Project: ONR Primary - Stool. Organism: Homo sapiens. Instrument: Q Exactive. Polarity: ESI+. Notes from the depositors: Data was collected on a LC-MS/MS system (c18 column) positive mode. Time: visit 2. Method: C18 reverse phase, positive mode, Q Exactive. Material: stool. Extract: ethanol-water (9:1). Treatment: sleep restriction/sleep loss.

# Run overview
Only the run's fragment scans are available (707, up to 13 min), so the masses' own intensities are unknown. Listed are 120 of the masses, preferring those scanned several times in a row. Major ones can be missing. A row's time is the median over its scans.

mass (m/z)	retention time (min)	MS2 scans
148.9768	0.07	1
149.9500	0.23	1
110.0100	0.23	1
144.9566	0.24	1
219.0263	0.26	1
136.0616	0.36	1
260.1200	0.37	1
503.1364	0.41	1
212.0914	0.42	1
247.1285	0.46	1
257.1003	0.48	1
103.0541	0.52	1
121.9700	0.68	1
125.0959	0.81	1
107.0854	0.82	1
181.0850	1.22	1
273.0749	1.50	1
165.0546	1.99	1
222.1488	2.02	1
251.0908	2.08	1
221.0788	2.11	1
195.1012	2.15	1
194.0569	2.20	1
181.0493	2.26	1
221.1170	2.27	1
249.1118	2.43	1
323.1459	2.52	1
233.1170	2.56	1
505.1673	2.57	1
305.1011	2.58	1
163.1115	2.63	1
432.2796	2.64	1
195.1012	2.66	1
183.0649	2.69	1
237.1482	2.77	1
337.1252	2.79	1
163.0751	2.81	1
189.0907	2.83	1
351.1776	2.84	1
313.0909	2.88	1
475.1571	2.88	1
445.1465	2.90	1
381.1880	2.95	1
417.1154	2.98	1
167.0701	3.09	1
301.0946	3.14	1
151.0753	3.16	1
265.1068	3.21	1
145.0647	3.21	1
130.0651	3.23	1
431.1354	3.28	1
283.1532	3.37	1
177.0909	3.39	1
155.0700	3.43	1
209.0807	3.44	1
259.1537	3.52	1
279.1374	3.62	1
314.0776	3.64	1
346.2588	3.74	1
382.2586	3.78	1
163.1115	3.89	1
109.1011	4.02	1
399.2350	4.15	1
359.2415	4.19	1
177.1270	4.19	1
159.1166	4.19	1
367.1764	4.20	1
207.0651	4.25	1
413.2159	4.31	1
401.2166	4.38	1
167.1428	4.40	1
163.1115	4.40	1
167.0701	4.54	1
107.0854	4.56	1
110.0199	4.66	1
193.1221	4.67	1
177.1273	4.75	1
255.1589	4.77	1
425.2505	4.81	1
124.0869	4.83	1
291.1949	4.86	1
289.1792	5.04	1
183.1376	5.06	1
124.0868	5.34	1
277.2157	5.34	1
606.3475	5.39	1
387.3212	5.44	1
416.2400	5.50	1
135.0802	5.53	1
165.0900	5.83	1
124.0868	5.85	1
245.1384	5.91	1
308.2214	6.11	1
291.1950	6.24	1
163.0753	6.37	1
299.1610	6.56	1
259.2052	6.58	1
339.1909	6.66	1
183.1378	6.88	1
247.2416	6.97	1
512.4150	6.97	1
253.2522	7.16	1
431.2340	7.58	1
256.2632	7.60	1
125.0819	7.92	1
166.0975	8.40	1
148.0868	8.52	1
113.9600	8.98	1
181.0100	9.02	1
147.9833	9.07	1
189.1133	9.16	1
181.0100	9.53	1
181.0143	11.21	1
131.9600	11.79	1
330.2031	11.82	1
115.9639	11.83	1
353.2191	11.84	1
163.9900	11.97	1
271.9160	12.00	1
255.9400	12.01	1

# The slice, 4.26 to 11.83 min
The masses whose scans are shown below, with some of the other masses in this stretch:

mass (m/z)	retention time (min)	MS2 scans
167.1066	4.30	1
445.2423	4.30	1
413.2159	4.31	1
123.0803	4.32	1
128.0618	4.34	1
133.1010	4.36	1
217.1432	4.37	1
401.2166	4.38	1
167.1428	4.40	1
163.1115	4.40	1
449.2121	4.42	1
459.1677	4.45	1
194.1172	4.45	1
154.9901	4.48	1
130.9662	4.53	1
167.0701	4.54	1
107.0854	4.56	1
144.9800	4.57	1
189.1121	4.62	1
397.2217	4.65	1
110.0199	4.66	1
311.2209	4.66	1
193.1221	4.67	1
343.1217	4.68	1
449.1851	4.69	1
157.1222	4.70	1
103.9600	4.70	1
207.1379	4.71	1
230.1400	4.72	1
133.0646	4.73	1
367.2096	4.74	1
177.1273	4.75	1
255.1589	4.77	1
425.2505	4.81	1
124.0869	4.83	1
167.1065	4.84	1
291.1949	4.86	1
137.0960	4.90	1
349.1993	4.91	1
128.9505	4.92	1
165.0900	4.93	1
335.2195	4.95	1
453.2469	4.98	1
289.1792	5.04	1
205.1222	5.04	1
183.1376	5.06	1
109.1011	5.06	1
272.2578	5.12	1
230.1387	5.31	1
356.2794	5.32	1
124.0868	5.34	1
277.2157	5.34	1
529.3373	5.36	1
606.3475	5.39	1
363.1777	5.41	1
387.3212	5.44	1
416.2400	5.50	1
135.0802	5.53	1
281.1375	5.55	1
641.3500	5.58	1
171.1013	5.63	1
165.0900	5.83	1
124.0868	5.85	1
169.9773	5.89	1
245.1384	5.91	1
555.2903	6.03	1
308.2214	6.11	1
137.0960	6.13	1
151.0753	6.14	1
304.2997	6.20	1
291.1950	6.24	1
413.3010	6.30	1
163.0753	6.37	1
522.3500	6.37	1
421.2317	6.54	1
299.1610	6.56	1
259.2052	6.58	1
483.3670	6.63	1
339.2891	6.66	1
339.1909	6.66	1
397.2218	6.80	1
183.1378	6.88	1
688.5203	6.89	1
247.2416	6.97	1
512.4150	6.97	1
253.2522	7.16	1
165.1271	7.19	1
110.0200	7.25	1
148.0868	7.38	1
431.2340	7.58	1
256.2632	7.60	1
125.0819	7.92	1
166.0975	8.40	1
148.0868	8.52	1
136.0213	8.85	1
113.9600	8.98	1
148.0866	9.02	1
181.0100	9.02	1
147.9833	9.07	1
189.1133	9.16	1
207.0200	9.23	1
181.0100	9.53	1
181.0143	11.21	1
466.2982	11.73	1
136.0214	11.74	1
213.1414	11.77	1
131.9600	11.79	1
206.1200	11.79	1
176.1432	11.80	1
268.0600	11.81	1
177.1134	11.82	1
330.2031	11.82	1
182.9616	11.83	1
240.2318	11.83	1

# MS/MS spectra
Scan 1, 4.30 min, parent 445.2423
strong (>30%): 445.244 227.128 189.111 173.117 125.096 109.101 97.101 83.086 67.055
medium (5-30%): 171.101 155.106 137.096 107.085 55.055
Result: Likely formula C22H36O9 ([M+H]+, ion C22H37O9+).
Fragment ions:
- 55.055 C4H7+
- 67.055 C5H7+
- 83.086 C6H11+
- 97.101 C7H13+
- 107.085 C8H11+
- 109.101 C8H13+
- 125.096 C8H13O+
- 137.096 C9H13O+
- 155.106 C9H15O2+
- 171.101 C9H15O3+
- 173.117 C9H17O3+
- 189.111 C9H17O4+
- 227.128 C12H19O4+
- 445.244 C22H37O9+ (precursor)

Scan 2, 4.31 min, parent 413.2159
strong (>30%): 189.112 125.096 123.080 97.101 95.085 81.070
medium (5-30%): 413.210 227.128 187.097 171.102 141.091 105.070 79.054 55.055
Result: Ion formula probably C21H33O8+. Another ion of the same compound would help confirm this.
Fragment ions:
- 55.055 C4H7+
- 79.054 C6H7+
- 81.070 C6H9+
- 95.085 C7H11+
- 97.101 C7H13+
- 105.070 C8H9+
- 123.080 C8H11O+
- 125.096 C8H13O+
- 141.091 C8H13O2+
- 171.102 C9H15O3+
- 187.097 C9H15O4+
- 189.112 C9H17O4+
- 227.128 C12H19O4+

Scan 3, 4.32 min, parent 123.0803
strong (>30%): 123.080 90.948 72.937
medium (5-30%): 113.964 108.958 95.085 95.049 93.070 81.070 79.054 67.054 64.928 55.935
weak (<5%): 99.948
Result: Likely formula C8H10O ([M+H]+, ion C8H11O+). Some main peaks are unassigned, so the spectrum may be mixed.

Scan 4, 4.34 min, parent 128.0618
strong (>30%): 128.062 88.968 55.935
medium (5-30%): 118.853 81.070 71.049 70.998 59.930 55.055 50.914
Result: Reads as inorganic or metal-containing ion. A better scan would help confirm this.

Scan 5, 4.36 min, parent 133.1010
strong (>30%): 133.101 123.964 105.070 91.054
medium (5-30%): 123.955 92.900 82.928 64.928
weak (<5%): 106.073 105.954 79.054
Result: The ion is C10H13+. A better scan would help confirm this.
Fragment ions:
- 91.054 C7H7+ (loss of C3H6)
- 105.070 C8H9+ (loss of C2H4)
- 133.101 C10H13+ (precursor)

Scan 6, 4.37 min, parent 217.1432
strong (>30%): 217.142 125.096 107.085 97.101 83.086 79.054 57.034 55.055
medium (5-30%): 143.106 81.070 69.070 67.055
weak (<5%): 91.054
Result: Tentatively the lipid MG 8:0;O (C11H22O5, [M+H-H2O]+).
Fragment ions:
- 55.055 C4H7+
- 57.034 C3H5O+
- 67.055 C5H7+
- 69.070 C5H9+
- 79.054 C6H7+
- 81.070 C6H9+
- 83.086 C6H11+
- 97.101 C7H13+
- 107.085 C8H11+
- 125.096 C8H13O+ (loss of C3H8O3)
- 143.106 C8H15O2+ (loss of C3H6O2)
- 217.142 C11H21O4+ (precursor)

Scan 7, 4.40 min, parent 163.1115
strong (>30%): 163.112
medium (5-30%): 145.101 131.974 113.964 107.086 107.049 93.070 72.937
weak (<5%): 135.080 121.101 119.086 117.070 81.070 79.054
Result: The ion is C11H15O+.
Fragment ions:
- 79.054 C6H7+ (loss of C5H8O)
- 81.070 C6H9+ (loss of C5H6O)
- 93.070 C7H9+ (loss of C4H6O)
- 107.049 C7H7O+ (loss of C4H8)
- 107.086 C8H11+ (loss of C3H4O)
- 117.070 C9H9+ (loss of C2H6O)
- 119.086 C9H11+ (loss of C2H4O)
- 121.101 C9H13+ (loss of C2H2O)
- 135.080 C9H11O+ (loss of C2H4)
- 145.101 C11H13+ (loss of H2O)
- 163.112 C11H15O+ (precursor)

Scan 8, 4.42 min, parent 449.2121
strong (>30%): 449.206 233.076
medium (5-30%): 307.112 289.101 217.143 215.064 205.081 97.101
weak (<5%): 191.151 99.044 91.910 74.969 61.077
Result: Fragments with one fitting formula: 99.044 C5H7O2+, 97.101 C7H13+. No confident formula. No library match.

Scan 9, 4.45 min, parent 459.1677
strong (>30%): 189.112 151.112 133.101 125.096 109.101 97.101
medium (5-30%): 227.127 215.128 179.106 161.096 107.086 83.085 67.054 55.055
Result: Ranked ion formulas (unconfirmed): C21H31O9S+, score 0.84. The first would be C21H30O9S as [M+H]+. Assuming C21H31O9S+: fragments: 227.127 C12H19O4+, 215.128 C11H19O4+, 189.112 C9H17O4+, 179.106 C11H15O2+, 161.096 C11H13O+, 151.112 C10H15O+, 133.101 C10H13+, 125.096 C8H13O+, 109.101 C8H13+, 107.086 C8H11+, 97.101 C7H13+, 83.085 C6H11+, 67.054 C5H7+, 55.055 C4H7+. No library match.

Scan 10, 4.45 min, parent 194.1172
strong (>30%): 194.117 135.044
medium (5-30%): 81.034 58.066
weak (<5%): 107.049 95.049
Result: Likely formula C11H16NO2 ([M]+, ion C11H16NO2+).
Fragment ions:
- 58.066 C3H8N+
- 81.034 C5H5O+
- 135.044 C8H7O2+ (loss of C3H9N)
- 194.117 C11H16NO2+ (precursor)
Ranked candidates for C11H16NO2 [M]+:
- (4-carboxyphenyl)methyl-trimethylazanium, C[N+](C)(C)Cc1ccc(C(=O)O)cc1: 0.52
- (3-carboxyphenyl)methyl-trimethylazanium, C[N+](C)(C)Cc1cccc(C(=O)O)c1: 0.06
- not listed: 0.42

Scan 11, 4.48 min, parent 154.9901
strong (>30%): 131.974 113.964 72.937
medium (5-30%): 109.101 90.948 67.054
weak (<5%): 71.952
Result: Reads as inorganic or metal-containing ion.

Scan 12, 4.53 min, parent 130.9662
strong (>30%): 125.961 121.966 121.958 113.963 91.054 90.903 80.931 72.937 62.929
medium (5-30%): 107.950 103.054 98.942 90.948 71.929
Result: Reads as inorganic or metal-containing ion.

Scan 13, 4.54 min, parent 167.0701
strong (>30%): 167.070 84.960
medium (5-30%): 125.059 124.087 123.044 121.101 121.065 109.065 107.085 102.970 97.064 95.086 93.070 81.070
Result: Likely formula C9H10O3 ([M+H]+, ion C9H11O3+).

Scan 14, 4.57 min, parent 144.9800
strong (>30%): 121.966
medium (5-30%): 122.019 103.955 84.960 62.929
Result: Reads as inorganic or metal-containing ion.

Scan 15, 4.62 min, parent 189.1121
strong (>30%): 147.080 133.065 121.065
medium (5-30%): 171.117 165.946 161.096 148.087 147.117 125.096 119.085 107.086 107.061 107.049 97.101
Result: Ion formula probably C9H17O4+. Another ion of the same compound would help confirm this.

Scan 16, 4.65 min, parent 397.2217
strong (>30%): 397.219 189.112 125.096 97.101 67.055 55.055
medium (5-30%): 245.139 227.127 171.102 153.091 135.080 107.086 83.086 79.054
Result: Ranked ion formulas (unconfirmed): C21H33O7+, score 0.85. Assuming C21H33O7+: assigned ions: 245.139 C12H21O5+, 227.127 C12H19O4+, 189.112 C9H17O4+, 171.102 C9H15O3+, 153.091 C9H13O2+, 135.080 C9H11O+, 125.096 C8H13O+, 107.086 C8H11+, 97.101 C7H13+, 83.086 C6H11+, 79.054 C6H7+, 67.055 C5H7+, 55.055 C4H7+. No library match.

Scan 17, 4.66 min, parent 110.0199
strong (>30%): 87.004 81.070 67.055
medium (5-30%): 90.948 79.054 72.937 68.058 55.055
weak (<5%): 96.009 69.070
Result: No confident formula. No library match.

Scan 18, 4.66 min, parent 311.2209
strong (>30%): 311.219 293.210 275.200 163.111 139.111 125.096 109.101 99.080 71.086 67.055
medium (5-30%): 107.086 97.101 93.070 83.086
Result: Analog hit: FA 18:3;O | [M+H]+ | delta +15.9949 | +O. So [M+H]+ of C18H30O4. The formula is firmer than the structure.
Fragment ions:
- 67.055 C5H7+
- 71.086 C5H11+
- 83.086 C6H11+
- 93.070 C7H9+
- 97.101 C7H13+
- 99.080 C6H11O+
- 107.086 C8H11+
- 109.101 C8H13+
- 125.096 C8H13O+
- 139.111 C9H15O+
- 163.111 C11H15O+
- 275.200 C18H27O2+ (loss of 2 H2O)
- 293.210 C18H29O3+ (loss of H2O)
- 311.219 C18H31O4+ (precursor)

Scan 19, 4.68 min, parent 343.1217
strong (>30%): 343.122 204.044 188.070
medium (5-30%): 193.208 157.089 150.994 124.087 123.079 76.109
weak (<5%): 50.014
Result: Ranked ion formulas (unconfirmed): C17H19N4O2S+, score 0.73. The first would be C17H18N4O2S as [M+H]+. Assuming C17H19N4O2S+: fragment formulas: 188.070 C11H10NO2+, 124.087 C6H10N3+. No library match.

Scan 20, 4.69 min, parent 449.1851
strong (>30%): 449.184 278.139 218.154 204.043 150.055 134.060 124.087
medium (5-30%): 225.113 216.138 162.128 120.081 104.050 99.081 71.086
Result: Likely formula C21H28N4O5S ([M+H]+, ion C21H29N4O5S+).
Fragment ions:
- 71.086 C5H11+
- 99.081 C6H11O+
- 104.050 C7H6N+
- 120.081 C8H10N+
- 124.087 C6H10N3+
- 134.060 C8H8NO+
- 150.055 C8H8NO2+
- 162.128 C11H16N+
- 216.138 C14H18NO+
- 218.154 C14H20NO+
- 225.113 C13H13N4+
- 278.139 C15H20NO4+
- 449.184 C21H29N4O5S+ (precursor)
Ranked candidates for C21H28N4O5S [M+H]+:
- CCCCCC(=O)CC(Nc1ccc(S(=O)(=O)Nc2nc(C)cc(C)n2)cc1)C(=O)O (in silico): 0.11
- not listed: 0.89

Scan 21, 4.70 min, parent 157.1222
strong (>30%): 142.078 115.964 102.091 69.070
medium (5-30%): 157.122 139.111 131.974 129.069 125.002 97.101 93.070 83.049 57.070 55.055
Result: Likely formula C9H16O2 ([M+H]+, ion C9H17O2+).

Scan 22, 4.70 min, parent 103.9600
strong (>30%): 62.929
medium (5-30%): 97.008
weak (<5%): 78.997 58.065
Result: Reads as inorganic or metal-containing ion.

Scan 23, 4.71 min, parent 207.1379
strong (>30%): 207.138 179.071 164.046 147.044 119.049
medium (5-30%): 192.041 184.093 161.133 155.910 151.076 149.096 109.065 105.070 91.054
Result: The ion is C13H19O2+.

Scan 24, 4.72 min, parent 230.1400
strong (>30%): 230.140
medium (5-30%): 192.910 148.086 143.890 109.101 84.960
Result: Ion formula probably C12H16N5+. A better scan would help confirm this.

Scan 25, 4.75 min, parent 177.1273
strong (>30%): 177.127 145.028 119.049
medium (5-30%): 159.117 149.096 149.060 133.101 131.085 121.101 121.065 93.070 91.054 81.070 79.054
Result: The ion is C12H17O+.
Fragment ions:
- 79.054 C6H7+ (loss of C6H10O)
- 81.070 C6H9+ (loss of C6H8O)
- 91.054 C7H7+ (loss of C5H10O)
- 93.070 C7H9+ (loss of C5H8O)
- 119.049 C8H7O+ (loss of C4H10)
- 121.065 C8H9O+ (loss of C4H8)
- 121.101 C9H13+ (loss of C3H4O)
- 131.085 C10H11+ (loss of C2H6O)
- 133.101 C10H13+ (loss of C2H4O)
- 149.096 C10H13O+ (loss of C2H4)
- 159.117 C12H15+ (loss of H2O)
- 177.127 C12H17O+ (precursor)

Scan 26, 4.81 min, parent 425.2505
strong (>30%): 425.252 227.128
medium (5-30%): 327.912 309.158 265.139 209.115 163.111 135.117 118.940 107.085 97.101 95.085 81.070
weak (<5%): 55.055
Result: Fragments with one fitting formula: 163.111 C11H15O+, 135.117 C10H15+, 107.085 C8H11+, 97.101 C7H13+, 95.085 C7H11+, 81.070 C6H9+, 55.055 C4H7+. No confident formula. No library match.

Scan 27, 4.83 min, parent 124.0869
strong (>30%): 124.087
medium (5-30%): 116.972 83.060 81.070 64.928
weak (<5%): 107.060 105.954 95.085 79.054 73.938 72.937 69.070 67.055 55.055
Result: The ion is C6H10N3+.

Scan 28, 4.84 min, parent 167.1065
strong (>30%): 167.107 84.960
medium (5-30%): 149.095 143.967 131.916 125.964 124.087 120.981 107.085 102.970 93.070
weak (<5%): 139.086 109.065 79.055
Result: The ion is C10H15O2+. Some main peaks are unassigned, so the spectrum may be mixed.

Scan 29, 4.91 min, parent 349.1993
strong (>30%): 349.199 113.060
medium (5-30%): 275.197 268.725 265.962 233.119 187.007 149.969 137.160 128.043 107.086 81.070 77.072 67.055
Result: The ion is C20H29O5+. A better scan would help confirm this.

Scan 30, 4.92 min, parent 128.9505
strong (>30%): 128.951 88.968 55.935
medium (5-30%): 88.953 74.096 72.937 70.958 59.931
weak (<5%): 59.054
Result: Reads as inorganic or metal-containing ion.

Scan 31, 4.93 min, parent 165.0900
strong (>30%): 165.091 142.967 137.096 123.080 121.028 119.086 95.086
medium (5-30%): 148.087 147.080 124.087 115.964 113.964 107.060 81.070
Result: The ion is C10H13O2+.
Fragment ions:
- 81.070 C6H9+ (loss of C4H4O2)
- 95.086 C7H11+ (loss of C3H2O2)
- 119.086 C9H11+ (loss of CH2O2)
- 121.028 C7H5O2+ (loss of C3H8)
- 123.080 C8H11O+ (loss of C2H2O)
- 137.096 C9H13O+ (loss of CO)
- 147.080 C10H11O+ (loss of H2O)
- 165.091 C10H13O2+ (precursor)

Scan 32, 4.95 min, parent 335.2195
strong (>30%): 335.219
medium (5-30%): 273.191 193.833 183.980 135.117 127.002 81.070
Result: Ion formula probably C18H32NaO4+. Another ion of the same compound would help confirm this.

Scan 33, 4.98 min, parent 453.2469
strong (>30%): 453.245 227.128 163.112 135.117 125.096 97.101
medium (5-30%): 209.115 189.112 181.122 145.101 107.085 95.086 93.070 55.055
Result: Ion formula probably C22H38NaO8+. Another ion of the same compound would help confirm this.
Fragment ions:
- 55.055 C4H7+
- 93.070 C7H9+
- 95.086 C7H11+
- 97.101 C7H13+
- 107.085 C8H11+
- 125.096 C8H13O+
- 135.117 C10H15+
- 145.101 C11H13+
- 163.112 C11H15O+
- 181.122 C11H17O2+
- 189.112 C9H17O4+
- 209.115 C10H18NaO3+
- 227.128 C12H19O4+
- 453.245 C22H38NaO8+ (precursor)

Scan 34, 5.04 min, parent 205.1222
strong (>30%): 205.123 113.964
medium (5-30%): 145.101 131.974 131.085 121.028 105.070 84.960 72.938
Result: Reads as inorganic or metal-containing ion.

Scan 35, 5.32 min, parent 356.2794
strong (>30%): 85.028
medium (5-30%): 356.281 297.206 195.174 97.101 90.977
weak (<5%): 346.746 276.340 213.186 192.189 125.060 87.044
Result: The ion is C20H38NO4+. Likely class: Fatty Acyls.
Fragment ions:
- 85.028 C4H5O2+
- 87.044 C4H7O2+
- 97.101 C7H13+
- 195.174 C13H23O+
- 213.186 C13H25O2+
- 297.206 C17H29O4+ (loss of C3H9N)
- 356.281 C20H38NO4+ (precursor)

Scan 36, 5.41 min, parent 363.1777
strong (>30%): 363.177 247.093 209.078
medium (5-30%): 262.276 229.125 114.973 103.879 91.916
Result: Ion formula probably C18H28NaO6+.
Fragment ions:
- 209.078 C9H14NaO4+
- 247.093 C12H16NaO4+
- 363.177 C18H28NaO6+ (precursor)

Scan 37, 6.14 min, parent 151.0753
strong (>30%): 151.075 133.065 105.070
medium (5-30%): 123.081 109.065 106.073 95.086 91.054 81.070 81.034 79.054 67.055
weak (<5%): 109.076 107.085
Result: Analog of Phenylacetic acid (O=C(O)Cc1ccccc1); mass difference +14.0157, +CH2. Likely C9H10O2, observed as [M+H]+. Probably one more CH2 (methylated form or homolog); the site is not known. The scaffold is a hypothesis.
Fragment ions:
- 67.055 C5H7+ (loss of C4H4O2)
- 79.054 C6H7+ (loss of C3H4O2)
- 81.070 C6H9+ (loss of C3H2O2)
- 91.054 C7H7+ (loss of C2H4O2)
- 95.086 C7H11+ (loss of C2O2)
- 105.070 C8H9+ (loss of CH2O2)
- 107.085 C8H11+ (loss of CO2)
- 109.065 C7H9O+ (loss of C2H2O)
- 123.081 C8H11O+ (loss of CO)
- 133.065 C9H9O+ (loss of H2O)
- 151.075 C9H11O2+ (precursor)

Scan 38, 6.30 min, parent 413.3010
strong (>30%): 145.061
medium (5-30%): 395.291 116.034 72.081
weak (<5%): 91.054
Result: Likely formula C22H40N2O5 ([M+H]+, ion C22H41N2O5+).
Fragment ions:
- 72.081 C4H10N+
- 116.034 C4H6NO3+
- 145.061 C5H9N2O3+
- 395.291 C22H39N2O4+ (loss of H2O)

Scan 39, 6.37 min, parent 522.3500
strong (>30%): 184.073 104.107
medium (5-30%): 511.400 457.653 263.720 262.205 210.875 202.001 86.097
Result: Fragments with one fitting formula: 104.107 C5H14NO+, 86.097 C5H12N+. Possible markers: 104.107 (choline). No confident formula. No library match.

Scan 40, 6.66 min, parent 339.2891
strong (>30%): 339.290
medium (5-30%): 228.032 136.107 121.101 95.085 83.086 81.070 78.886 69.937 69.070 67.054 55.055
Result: Likely formula C21H38O3 ([M+H]+, ion C21H39O3+).
Fragment ions:
- 55.055 C4H7+
- 67.054 C5H7+
- 69.070 C5H9+
- 81.070 C6H9+
- 83.086 C6H11+
- 95.085 C7H11+
- 121.101 C9H13+
- 339.290 C21H39O3+ (precursor)

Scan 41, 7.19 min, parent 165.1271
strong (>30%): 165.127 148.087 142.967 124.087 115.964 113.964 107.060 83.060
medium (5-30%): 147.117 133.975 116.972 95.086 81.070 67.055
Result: Ion formula probably C11H17O+.

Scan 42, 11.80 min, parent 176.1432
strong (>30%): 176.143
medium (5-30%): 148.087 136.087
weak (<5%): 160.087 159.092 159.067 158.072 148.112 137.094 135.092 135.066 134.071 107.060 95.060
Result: Ion formula probably C12H18N+.

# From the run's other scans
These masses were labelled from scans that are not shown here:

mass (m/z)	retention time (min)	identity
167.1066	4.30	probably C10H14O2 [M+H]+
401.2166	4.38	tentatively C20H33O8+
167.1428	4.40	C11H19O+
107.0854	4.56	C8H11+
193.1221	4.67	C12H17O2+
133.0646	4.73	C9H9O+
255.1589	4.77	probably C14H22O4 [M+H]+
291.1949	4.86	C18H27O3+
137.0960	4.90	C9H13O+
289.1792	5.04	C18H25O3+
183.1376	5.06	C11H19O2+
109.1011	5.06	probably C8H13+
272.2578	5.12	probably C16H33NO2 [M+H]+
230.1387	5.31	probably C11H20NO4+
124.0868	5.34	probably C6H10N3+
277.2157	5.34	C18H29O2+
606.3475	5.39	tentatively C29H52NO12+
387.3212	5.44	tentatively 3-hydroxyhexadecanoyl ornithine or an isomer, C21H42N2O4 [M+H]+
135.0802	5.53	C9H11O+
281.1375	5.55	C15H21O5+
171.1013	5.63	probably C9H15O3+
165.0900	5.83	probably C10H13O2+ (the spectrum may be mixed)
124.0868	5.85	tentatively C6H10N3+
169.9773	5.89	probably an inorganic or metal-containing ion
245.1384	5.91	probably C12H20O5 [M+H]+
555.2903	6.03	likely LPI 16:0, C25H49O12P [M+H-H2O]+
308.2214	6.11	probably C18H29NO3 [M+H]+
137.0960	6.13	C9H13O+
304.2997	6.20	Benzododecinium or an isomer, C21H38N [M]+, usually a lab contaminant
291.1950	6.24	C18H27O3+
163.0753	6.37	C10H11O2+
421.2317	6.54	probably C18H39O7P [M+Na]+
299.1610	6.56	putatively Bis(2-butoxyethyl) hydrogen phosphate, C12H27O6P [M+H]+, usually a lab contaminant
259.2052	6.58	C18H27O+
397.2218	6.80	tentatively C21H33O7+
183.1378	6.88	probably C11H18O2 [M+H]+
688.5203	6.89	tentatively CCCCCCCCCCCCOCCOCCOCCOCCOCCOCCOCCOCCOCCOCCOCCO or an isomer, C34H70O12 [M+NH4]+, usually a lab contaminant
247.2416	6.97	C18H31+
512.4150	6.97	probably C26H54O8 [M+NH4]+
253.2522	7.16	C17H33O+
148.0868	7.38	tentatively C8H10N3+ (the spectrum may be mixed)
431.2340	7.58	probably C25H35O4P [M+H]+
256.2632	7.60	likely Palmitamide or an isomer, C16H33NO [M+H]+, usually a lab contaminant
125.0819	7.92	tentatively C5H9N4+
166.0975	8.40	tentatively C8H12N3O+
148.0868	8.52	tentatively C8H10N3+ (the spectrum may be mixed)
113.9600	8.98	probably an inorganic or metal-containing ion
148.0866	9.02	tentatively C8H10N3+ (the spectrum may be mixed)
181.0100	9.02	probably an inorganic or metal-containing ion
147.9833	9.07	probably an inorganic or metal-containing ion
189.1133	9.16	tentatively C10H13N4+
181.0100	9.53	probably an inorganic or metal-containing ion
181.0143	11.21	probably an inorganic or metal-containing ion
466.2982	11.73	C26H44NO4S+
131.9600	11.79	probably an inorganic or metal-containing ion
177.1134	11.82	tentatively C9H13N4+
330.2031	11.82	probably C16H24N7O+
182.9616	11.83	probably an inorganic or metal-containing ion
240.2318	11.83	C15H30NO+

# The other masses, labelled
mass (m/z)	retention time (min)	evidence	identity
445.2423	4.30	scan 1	probably C22H36O9 [M+H]+
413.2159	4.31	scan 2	tentatively C21H33O8+
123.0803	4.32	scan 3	probably C8H10O [M+H]+ (the spectrum may be mixed)
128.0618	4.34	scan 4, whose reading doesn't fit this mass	unknown
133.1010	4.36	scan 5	probably C10H13+
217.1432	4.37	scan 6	tentatively MG 8:0;O, C11H22O5 [M+H-H2O]+
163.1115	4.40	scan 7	C11H15O+
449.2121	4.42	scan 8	unknown
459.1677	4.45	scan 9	unknown
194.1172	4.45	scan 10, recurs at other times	probably C11H16NO2 [M]+ (perhaps background, or a peak's tail)
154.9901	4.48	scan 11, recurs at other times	probably an inorganic or metal-containing ion (perhaps background, or a peak's tail)
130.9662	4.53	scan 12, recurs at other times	probably an inorganic or metal-containing ion (perhaps background, or a peak's tail)
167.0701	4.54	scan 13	probably C9H10O3 [M+H]+
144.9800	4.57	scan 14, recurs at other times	probably an inorganic or metal-containing ion (perhaps background, or a peak's tail)
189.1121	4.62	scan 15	tentatively C9H17O4+
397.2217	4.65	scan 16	unknown
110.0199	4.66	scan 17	unknown
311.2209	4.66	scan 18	probably C18H30O4 [M+H]+
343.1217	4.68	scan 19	unknown
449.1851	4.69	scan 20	probably C21H28N4O5S [M+H]+
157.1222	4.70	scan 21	probably C9H16O2 [M+H]+
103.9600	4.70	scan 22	probably an inorganic or metal-containing ion
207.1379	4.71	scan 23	probably C13H19O2+
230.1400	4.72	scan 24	tentatively C12H16N5+
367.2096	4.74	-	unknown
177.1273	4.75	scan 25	C12H17O+
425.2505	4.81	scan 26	unknown
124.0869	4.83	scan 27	probably C6H10N3+
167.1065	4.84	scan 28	probably C10H15O2+ (the spectrum may be mixed)
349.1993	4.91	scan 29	probably C20H29O5+
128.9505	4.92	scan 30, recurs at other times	probably an inorganic or metal-containing ion (perhaps background, or a peak's tail)
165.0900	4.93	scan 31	C10H13O2+
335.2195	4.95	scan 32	tentatively C18H32NaO4+
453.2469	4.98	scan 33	tentatively C22H38NaO8+
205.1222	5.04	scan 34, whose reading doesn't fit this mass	unknown
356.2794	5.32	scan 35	C20H38NO4+
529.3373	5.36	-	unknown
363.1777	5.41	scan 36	tentatively C18H28NaO6+
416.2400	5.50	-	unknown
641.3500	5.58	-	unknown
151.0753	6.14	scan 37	probably C9H10O2 [M+H]+
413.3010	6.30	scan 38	probably C22H40N2O5 [M+H]+
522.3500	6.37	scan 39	unknown
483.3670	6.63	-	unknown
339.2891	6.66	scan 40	probably C21H38O3 [M+H]+
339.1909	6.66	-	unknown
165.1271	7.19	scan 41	tentatively C11H17O+
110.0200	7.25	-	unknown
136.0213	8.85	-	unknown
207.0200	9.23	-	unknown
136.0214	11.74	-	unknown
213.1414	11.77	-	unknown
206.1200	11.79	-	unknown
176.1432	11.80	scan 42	tentatively C12H18N+
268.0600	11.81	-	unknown